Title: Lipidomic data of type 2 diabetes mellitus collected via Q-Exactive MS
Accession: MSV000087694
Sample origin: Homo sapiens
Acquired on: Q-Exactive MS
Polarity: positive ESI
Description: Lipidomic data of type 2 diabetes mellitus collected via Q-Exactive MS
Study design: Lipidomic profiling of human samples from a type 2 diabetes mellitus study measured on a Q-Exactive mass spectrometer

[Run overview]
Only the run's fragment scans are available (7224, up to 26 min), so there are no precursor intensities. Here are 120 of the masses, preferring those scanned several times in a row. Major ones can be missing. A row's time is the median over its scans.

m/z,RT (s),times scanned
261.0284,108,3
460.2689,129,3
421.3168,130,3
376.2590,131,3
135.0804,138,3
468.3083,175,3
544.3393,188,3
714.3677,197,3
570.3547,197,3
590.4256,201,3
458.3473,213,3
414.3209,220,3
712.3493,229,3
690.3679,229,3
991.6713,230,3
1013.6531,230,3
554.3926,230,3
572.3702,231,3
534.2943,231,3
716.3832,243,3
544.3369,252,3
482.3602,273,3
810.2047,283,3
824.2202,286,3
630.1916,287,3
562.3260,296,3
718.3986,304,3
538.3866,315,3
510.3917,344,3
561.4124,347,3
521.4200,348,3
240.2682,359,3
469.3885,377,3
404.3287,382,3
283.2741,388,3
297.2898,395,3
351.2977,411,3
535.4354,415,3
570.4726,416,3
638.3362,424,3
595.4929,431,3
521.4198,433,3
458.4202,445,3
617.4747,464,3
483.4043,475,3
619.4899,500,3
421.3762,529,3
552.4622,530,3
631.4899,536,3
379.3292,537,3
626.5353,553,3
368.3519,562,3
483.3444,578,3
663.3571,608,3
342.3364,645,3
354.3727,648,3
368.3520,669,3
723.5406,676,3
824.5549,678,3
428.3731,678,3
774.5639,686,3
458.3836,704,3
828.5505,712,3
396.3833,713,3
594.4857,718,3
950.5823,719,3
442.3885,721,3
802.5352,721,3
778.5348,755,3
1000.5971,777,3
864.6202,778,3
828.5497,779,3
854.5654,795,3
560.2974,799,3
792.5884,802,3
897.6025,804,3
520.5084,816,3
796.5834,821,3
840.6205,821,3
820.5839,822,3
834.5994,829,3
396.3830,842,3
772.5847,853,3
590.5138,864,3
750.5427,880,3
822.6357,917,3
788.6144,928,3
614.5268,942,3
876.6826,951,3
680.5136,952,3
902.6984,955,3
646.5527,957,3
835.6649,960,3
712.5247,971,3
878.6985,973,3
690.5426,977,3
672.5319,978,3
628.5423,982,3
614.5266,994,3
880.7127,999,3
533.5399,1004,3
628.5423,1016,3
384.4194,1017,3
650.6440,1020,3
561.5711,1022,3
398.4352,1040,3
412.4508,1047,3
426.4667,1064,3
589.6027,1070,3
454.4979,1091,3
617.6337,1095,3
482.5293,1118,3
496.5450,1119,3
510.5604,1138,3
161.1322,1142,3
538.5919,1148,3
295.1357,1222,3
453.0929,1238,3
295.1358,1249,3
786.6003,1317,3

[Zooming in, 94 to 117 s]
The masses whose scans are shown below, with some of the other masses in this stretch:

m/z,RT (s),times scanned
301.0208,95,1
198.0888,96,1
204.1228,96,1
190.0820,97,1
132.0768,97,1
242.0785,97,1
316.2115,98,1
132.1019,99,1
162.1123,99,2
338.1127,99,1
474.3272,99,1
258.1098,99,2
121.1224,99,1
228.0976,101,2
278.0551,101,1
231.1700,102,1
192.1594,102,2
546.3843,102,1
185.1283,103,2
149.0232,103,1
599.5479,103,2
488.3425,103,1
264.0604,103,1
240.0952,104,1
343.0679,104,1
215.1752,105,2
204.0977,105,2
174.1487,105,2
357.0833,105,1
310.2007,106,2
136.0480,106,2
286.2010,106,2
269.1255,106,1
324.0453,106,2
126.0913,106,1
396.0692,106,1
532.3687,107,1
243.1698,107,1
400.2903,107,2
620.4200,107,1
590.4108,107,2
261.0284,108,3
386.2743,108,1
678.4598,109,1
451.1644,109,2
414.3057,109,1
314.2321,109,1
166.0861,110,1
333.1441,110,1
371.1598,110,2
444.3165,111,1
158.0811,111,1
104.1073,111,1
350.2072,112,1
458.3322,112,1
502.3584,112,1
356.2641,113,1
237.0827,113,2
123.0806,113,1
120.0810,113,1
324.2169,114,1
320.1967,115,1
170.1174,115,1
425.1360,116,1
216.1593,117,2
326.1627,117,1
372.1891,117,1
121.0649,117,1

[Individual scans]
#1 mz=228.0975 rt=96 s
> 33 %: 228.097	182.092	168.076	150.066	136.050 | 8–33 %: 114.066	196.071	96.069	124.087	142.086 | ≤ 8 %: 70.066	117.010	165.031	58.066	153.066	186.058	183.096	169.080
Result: [M+H]+ of C9H13N3O4, probably COC(=O)NC(Cc1cncn1C)C(=O)O.
Structure candidates for C9H13N3O4 [M+H]+, most likely first:
  COC(=O)NC(Cc1cncn1C)C(=O)O, p=0.75
  none of these, p=0.25
Peak formulas, by exact mass:
  58.066: C3H8N+
  70.066: C4H8N+
  114.066: C4H8N3O+
  124.087: C6H10N3+
  136.050: C6H6N3O+ (C3H8O3 lost)
  142.086: C7H12NO2+ (C2H2N2O2 lost)
  150.066: C7H8N3O+ (C2H6O3 lost)
  153.066: C7H9N2O2+ (piece *C(Cc1cncn1C)C(=O)O)
  168.076: C7H10N3O2+ (piece *NC(Cc1cncn1C)C(=O)O)
  182.092: C8H12N3O2+ (CH2O2 lost)
  196.071: C8H10N3O3+ (CH4O lost)
  228.097: C9H14N3O4+ (precursor)

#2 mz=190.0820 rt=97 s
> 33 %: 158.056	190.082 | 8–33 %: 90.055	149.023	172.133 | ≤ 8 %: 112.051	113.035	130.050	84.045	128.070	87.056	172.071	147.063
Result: C6H12N3O4+; most likely C6H11N3O4 as [M+H]+. No structure assigned. Likely class: Carboxylic acids and derivatives.
Structure candidates for C6H11N3O4 [M+H]+, most likely first:
  COC(=O)NC(=N)N(C)CC(=O)O (in silico), p=0.14
  none of these, p=0.86
Peak formulas, by exact mass:
  84.045: C4H6NO+
  90.055: C3H8NO2+
  112.051: C4H6N3O+ (C2H6O3 lost)
  113.035: C4H5N2O2+ (C2H7NO2 lost)
  130.050: C5H8NO3+ (CH4N2O lost)
  158.056: C5H8N3O3+ (CH4O lost)
  190.082: C6H12N3O4+ (precursor)

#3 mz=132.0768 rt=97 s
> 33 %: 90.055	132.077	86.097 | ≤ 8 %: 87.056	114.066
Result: [M+H]+ of C4H9N3O2, probably Creatine, CN(CC(=O)O)C(=N)N.
Structure candidates for C4H9N3O2 [M+H]+, most likely first:
  Creatine, CN(CC(=O)O)C(=N)N, p=0.89
  none of these, p=0.11
Peak formulas, by exact mass:
  90.055: C3H8NO2+ (CH2N2 lost)
  132.077: C4H10N3O2+ (precursor)

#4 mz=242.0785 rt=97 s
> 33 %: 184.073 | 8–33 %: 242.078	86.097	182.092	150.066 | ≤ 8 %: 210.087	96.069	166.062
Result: Best ion formula, uncertain: C7H17NO6P+. This scan alone may not settle the call.
Structure candidates for C7H17NO6P [M+H]+, most likely first:
  C[N+](C)(C)CCOP(=O)(O)OCC(=O)O, p=0.24
  none of these, p=0.76
Peak formulas, by exact mass:
  86.097: C5H12N+
  166.062: C5H13NO3P+ (C2H4O3 lost)
  184.073: C5H15NO4P+ (C2H2O2 lost)
  242.078: C7H17NO6P+ (precursor)

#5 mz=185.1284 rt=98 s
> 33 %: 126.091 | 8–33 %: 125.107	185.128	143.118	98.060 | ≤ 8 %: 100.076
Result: C9H17N2O2+; most likely C9H16N2O2 as [M+H]+. No structure assigned.
Structure candidates for C9H16N2O2 [M+H]+, most likely first:
  N-[3-(2-oxopyrrolidin-1-yl)propyl]acetamide, CC(=O)NCCCN1CCCC1=O, p=0.44
  none of these, p=0.56
Peak formulas, by exact mass:
  98.060: C5H8NO+ (C4H9NO lost)
  100.076: C5H10NO+ (C4H7NO lost)
  125.107: C7H13N2+ (C2H4O2 lost)
  126.091: C7H12NO+ (C2H5NO lost)
  143.118: C7H15N2O+ (C2H2O lost)
  185.128: C9H17N2O2+ (precursor)

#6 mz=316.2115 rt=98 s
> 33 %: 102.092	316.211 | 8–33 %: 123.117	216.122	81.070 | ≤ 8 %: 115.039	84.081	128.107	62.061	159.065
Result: C16H30NO5+; most likely C16H29NO5 as [M+H]+. No structure assigned.
Structure candidates for C16H29NO5 [M+H]+, most likely first:
  COC(=O)CCC(=O)OCCN1C(C)(C)CC(O)CC1(C)C, p=0.11
  CC1(C)CC(OC(=O)CCCC(=O)O)CC(C)(C)N1CCO (in silico), p=0.03
  COC(=O)CCC(=O)OC1CC(C)(C)N(CCO)C(C)(C)C1 (in silico), p=0.03
  none of these, p=0.83
Peak formulas, by exact mass:
  62.061: C2H8NO+
  81.070: C6H9+
  84.081: C5H10N+
  102.092: C5H12NO+
  115.039: C5H7O3+
  123.117: C9H15+
  128.107: C7H14NO+
  316.211: C16H30NO5+ (precursor)

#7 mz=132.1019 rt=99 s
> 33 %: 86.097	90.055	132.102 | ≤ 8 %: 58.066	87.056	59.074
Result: [M+H]+ of C6H13NO2; a weak lead is Leucine, CC(C)CC(N)C(=O)O or something close to it.
Peak formulas, by exact mass:
  58.066: C3H8N+ (C3H6O2 lost)
  86.097: C5H12N+ (CH2O2 lost)
  90.055: C3H8NO2+ (C3H6 lost)
  132.102: C6H14NO2+ (precursor)

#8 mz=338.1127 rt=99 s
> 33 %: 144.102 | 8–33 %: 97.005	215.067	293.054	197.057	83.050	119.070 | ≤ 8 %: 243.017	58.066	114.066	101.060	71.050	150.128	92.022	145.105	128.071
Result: Fragments with one fitting formula: 119.070 C5H11O3+, 83.050 C5H7O+, 58.066 C3H8N+.

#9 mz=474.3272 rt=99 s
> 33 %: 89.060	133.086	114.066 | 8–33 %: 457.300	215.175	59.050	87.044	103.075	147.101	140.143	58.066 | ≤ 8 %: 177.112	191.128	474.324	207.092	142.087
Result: C21H48NO10+; most likely C21H44O10 as [M+NH4]+. No structure assigned. Likely class: Organooxygen compounds.
Peak formulas, by exact mass:
  59.050: C3H7O+
  87.044: C4H7O2+
  89.060: C4H9O2+
  103.075: C5H11O2+
  133.086: C6H13O3+
  147.101: C7H15O3+
  177.112: C8H17O4+
  191.128: C9H19O4+
  457.300: C21H45O10+ (NH3 lost)
  474.324: C21H48NO10+ (precursor)

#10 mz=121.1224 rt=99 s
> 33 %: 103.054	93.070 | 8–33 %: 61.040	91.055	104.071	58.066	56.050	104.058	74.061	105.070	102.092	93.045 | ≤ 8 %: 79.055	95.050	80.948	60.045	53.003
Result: Unassigned.

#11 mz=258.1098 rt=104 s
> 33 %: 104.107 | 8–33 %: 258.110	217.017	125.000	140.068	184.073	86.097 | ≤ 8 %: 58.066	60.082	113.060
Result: Ion formula C8H21NO6P+; adduct and structure open.
Peak formulas, by exact mass:
  58.066: C3H8N+
  60.082: C3H10N+
  86.097: C5H12N+
  104.107: C5H14NO+
  113.060: C6H9O2+
  125.000: C2H6O4P+
  184.073: C5H15NO4P+ (C3H6O2 lost)
  258.110: C8H21NO6P+ (precursor)

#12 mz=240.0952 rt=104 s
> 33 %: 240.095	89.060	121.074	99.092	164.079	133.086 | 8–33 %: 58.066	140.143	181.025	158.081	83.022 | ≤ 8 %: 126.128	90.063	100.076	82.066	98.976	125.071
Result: Fragments with one fitting formula: 125.071 C6H9N2O+, 100.076 C5H10NO+, 99.092 C5H11N2+, 89.060 C4H9O2+, 82.066 C5H8N+.

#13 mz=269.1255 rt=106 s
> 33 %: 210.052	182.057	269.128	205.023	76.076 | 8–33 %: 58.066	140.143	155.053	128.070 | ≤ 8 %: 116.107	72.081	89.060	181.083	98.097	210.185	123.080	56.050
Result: Ion formula C14H18N2NaO2+; adduct and structure open. This ion alone may not settle the call.
Peak formulas, by exact mass:
  56.050: C3H6N+
  58.066: C3H8N+
  72.081: C4H10N+
  76.076: C3H10NO+
  98.097: C6H12N+
  116.107: C6H14NO+
  123.080: C8H11O+
  128.070: C6H10NO2+
  182.057: C10H9NNaO+ (C4H9NO lost)
  210.052: C11H9NNaO2+ (C3H9N lost)
  269.128: C14H18N2NaO2+ (precursor)

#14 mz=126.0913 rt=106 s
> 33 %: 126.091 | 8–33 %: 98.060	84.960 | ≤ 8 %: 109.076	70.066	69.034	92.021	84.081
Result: Ion formula C7H12NO+; adduct and structure open. Possibly formed in the source.
Peak formulas, by exact mass:
  69.034: C4H5O+ (C3H7N lost)
  70.066: C4H8N+ (C3H4O lost)
  98.060: C5H8NO+ (C2H4 lost)
  126.091: C7H12NO+ (precursor)

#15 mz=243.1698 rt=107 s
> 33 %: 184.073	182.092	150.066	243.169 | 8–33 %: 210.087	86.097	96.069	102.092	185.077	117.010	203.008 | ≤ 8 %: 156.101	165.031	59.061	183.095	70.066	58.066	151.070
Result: Fragments with one fitting formula: 102.092 C5H12NO+, 86.097 C5H12N+, 70.066 C4H8N+.

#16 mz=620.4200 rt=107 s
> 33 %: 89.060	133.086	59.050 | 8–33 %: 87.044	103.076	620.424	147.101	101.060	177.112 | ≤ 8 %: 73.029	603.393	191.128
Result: C28H62NO13+; most likely C28H58O13 as [M+NH4]+. No structure assigned.
Peak formulas, by exact mass:
  59.050: C3H7O+
  73.029: C3H5O2+
  87.044: C4H7O2+
  89.060: C4H9O2+
  101.060: C5H9O2+
  103.076: C5H11O2+
  133.086: C6H13O3+
  147.101: C7H15O3+
  177.112: C8H17O4+
  191.128: C9H19O4+
  620.424: C28H62NO13+ (precursor)

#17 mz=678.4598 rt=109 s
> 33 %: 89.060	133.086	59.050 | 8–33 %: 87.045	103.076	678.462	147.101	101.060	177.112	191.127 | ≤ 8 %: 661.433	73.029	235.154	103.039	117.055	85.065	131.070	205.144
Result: C31H68NO14+; most likely C31H64O14 as [M+NH4]+. No structure assigned.
Peak formulas, by exact mass:
  59.050: C3H7O+
  73.029: C3H5O2+
  87.045: C4H7O2+
  89.060: C4H9O2+
  101.060: C5H9O2+
  103.039: C4H7O3+
  103.076: C5H11O2+
  133.086: C6H13O3+
  147.101: C7H15O3+
  177.112: C8H17O4+
  191.127: C9H19O4+
  235.154: C11H23O5+
  678.462: C31H68NO14+ (precursor)

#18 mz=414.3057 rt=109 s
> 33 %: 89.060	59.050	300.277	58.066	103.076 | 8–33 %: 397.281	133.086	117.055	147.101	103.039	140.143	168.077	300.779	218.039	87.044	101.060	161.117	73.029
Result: Ion formula C19H44NO8+; adduct and structure open.
Peak formulas, by exact mass:
  59.050: C3H7O+
  73.029: C3H5O2+
  87.044: C4H7O2+
  89.060: C4H9O2+
  101.060: C5H9O2+
  103.039: C4H7O3+
  103.076: C5H11O2+
  117.055: C5H9O3+
  133.086: C6H13O3+
  147.101: C7H15O3+
  161.117: C8H17O3+
  397.281: C19H41O8+ (NH3 lost)

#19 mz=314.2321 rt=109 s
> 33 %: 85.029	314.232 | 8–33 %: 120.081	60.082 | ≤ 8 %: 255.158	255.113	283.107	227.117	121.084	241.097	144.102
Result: Ion formula C17H32NO4+; adduct and structure open.
Peak formulas, by exact mass:
  60.082: C3H10N+
  85.029: C4H5O2+
  120.081: C8H10N+
  314.232: C17H32NO4+ (precursor)

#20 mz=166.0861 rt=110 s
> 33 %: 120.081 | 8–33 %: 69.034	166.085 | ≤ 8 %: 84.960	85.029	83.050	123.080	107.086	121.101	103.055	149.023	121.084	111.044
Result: Ion formula C9H12NO2+; adduct and structure open.
Peak formulas, by exact mass:
  69.034: C4H5O+ (C5H7NO lost)
  83.050: C5H7O+ (C4H5NO lost)
  85.029: C4H5O2+ (C5H7N lost)
  107.086: C8H11+ (CHNO2 lost)
  120.081: C8H10N+ (CH2O2 lost)
  123.080: C8H11O+ (HNCO lost)
  166.085: C9H12NO2+ (precursor)

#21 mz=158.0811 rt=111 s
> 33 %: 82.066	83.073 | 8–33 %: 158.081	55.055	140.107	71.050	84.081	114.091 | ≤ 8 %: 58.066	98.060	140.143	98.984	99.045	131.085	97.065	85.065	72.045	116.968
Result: Best ion formula, uncertain: C7H12NO3+.
Structure candidates for C7H11NO3 [M+H]+, most likely first:
  2-methoxyimino-3-methylpent-3-enoic acid, CC=C(C)C(=NOC)C(=O)O, p=0.06
  (cyclopentylideneamino) methyl carbonate, COC(=O)ON=C1CCCC1, p=0.05
  none of these, p=0.89
Peak formulas, by exact mass:
  55.055: C4H7+
  58.066: C3H8N+
  71.050: C4H7O+ (C3H5NO2 lost)
  82.066: C5H8N+ (C2H4O3 lost)
  84.081: C5H10N+ (C2H2O3 lost)
  97.065: C6H9O+ (CH3NO2 lost)
  98.060: C5H8NO+ (C2H4O2 lost)
  99.045: C5H7O2+ (C2H5NO lost)
  114.091: C6H12NO+ (CO2 lost)
  158.081: C7H12NO3+ (precursor)

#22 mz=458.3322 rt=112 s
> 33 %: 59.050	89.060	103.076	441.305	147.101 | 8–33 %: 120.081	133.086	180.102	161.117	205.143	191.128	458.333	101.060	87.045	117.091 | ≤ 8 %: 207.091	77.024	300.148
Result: Ion formula C21H48NO9+; adduct and structure open.
Peak formulas, by exact mass:
  59.050: C3H7O+
  77.024: C2H5O3+
  87.045: C4H7O2+
  89.060: C4H9O2+
  101.060: C5H9O2+
  103.076: C5H11O2+
  117.091: C6H13O2+
  133.086: C6H13O3+
  147.101: C7H15O3+
  161.117: C8H17O3+
  180.102: C10H14NO2+
  191.128: C9H19O4+
  205.143: C10H21O4+
  441.305: C21H45O9+ (NH3 lost)
  458.333: C21H48NO9+ (precursor)

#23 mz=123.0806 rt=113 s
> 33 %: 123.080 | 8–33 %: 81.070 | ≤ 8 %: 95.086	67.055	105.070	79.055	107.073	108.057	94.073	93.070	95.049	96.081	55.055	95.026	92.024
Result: C8H11O+; most likely C8H10O as [M+H]+. No structure assigned.
Structure candidates for C8H10O [M+H]+, most likely first:
  3,4-Xylenol, Cc1ccc(O)cc1C, p=0.06
  2-Methylbenzyl alcohol, Cc1ccccc1CO, p=0.04
  2,4-dimethylphenol, Cc1ccc(O)c(C)c1, p=0.04
  4-Ethylphenol, CCc1ccc(O)cc1, p=0.04
  2,6-Xylenol, Cc1cccc(C)c1O, p=0.04
  none of these, p=0.78
Peak formulas, by exact mass:
  55.055: C4H7+ (C4H4O lost)
  67.055: C5H7+ (C3H4O lost)
  79.055: C6H7+ (C2H4O lost)
  81.070: C6H9+ (C2H2O lost)
  93.070: C7H9+ (CH2O lost)
  95.049: C6H7O+ (C2H4 lost)
  95.086: C7H11+ (CO lost)
  105.070: C8H9+ (H2O lost)
  108.057: C7H8O+•
  123.080: C8H11O+ (precursor)

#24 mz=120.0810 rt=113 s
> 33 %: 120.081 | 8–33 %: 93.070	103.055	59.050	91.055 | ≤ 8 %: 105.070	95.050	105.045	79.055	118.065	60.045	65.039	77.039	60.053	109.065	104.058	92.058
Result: Ion formula C8H10N+; adduct and structure open.
Peak formulas, by exact mass:
  65.039: C5H5+ (C3H5N lost)
  77.039: C6H5+ (C2H5N lost)
  79.055: C6H7+ (C2H3N lost)
  91.055: C7H7+ (CH3N lost)
  93.070: C7H9+ (HCN lost)
  103.055: C8H7+ (NH3 lost)
  120.081: C8H10N+ (precursor)

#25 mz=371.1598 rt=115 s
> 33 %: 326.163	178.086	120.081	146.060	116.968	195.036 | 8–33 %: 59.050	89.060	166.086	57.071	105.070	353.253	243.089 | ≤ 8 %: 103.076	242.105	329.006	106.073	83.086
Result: C20H23N2O5+; most likely C20H22N2O5 as [M+H]+. No structure assigned.
Structure candidates for C20H22N2O5 [M+H]+, most likely first:
  COC(=O)NC(Cc1ccccc1)C(=O)NC(Cc1ccccc1)C(=O)O, p=0.49
  none of these, p=0.51
Peak formulas, by exact mass:
  57.071: C4H9+
  59.050: C3H7O+
  83.086: C6H11+
  103.076: C5H11O2+
  105.070: C8H9+
  120.081: C8H10N+
  146.060: C9H8NO+
  166.086: C9H12NO2+
  178.086: C10H12NO2+
  326.163: C19H22N2O3+•

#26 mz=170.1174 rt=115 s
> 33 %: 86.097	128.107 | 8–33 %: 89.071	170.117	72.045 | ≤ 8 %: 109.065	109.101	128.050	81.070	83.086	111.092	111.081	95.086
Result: Ion formula C9H16NO2+; adduct and structure open. Possibly formed in the source.
Peak formulas, by exact mass:
  72.045: C3H6NO+ (C6H10O lost)
  81.070: C6H9+ (C3H7NO2 lost)
  83.086: C6H11+ (C3H5NO2 lost)
  86.097: C5H12N+ (C4H4O2 lost)
  109.065: C7H9O+ (C2H7NO lost)
  109.101: C8H13+ (CH3NO2 lost)
  128.107: C7H14NO+ (C2H2O lost)
  170.117: C9H16NO2+ (precursor)

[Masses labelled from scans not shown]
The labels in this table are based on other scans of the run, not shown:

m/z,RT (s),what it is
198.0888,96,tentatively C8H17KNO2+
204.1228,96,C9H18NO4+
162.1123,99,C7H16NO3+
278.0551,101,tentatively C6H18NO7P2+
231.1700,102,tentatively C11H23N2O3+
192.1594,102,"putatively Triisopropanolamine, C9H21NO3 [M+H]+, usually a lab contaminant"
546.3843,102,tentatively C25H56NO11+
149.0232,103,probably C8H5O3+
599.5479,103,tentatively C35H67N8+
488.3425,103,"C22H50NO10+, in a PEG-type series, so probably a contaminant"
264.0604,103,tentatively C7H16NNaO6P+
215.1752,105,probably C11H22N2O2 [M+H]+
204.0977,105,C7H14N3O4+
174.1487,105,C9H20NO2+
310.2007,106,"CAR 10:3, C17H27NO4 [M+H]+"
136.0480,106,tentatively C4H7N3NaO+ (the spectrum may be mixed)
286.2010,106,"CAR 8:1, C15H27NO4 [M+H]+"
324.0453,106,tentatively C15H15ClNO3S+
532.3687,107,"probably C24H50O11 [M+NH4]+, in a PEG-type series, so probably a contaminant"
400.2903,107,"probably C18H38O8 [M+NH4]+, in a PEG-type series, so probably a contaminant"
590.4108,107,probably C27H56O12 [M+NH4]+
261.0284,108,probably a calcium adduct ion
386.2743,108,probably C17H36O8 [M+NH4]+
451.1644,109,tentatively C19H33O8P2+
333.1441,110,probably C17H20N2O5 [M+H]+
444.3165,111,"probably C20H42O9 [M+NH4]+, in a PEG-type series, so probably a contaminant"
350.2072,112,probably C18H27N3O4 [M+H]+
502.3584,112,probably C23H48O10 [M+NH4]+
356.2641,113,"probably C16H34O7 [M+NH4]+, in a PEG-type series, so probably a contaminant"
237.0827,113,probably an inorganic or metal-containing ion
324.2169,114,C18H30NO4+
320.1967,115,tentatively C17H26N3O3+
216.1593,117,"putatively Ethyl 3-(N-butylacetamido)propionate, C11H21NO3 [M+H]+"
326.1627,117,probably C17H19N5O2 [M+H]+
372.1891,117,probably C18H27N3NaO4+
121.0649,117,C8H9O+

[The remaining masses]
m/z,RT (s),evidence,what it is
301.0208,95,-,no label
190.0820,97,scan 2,probably C6H11N3O4 [M+H]+
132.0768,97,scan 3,"likely Creatine, C4H9N3O2 [M+H]+"
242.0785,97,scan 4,tentatively C7H17NO6P+
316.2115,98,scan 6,probably C16H29NO5 [M+H]+
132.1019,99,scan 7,"tentatively Leucine or an isomer, C6H13NO2 [M+H]+"
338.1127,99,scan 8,no label
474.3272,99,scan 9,probably C21H44O10 [M+NH4]+
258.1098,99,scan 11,C8H21NO6P+
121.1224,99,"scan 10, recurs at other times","no label (perhaps background, or a peak's tail)"
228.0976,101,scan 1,"likely COC(=O)NC(Cc1cncn1C)C(=O)O, C9H13N3O4 [M+H]+"
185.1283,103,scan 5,probably C9H16N2O2 [M+H]+
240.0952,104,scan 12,no label
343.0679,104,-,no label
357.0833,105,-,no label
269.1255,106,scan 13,probably C14H18N2NaO2+
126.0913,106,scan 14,C7H12NO+
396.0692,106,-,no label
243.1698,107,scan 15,no label
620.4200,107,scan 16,probably C28H58O13 [M+NH4]+
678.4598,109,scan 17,probably C31H64O14 [M+NH4]+
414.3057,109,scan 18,C19H44NO8+
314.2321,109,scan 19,C17H32NO4+
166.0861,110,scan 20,C9H12NO2+
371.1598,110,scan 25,probably C20H22N2O5 [M+H]+
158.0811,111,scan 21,tentatively C7H12NO3+
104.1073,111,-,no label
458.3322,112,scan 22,C21H48NO9+
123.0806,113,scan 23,probably C8H10O [M+H]+
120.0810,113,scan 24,C8H10N+
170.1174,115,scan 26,C9H16NO2+
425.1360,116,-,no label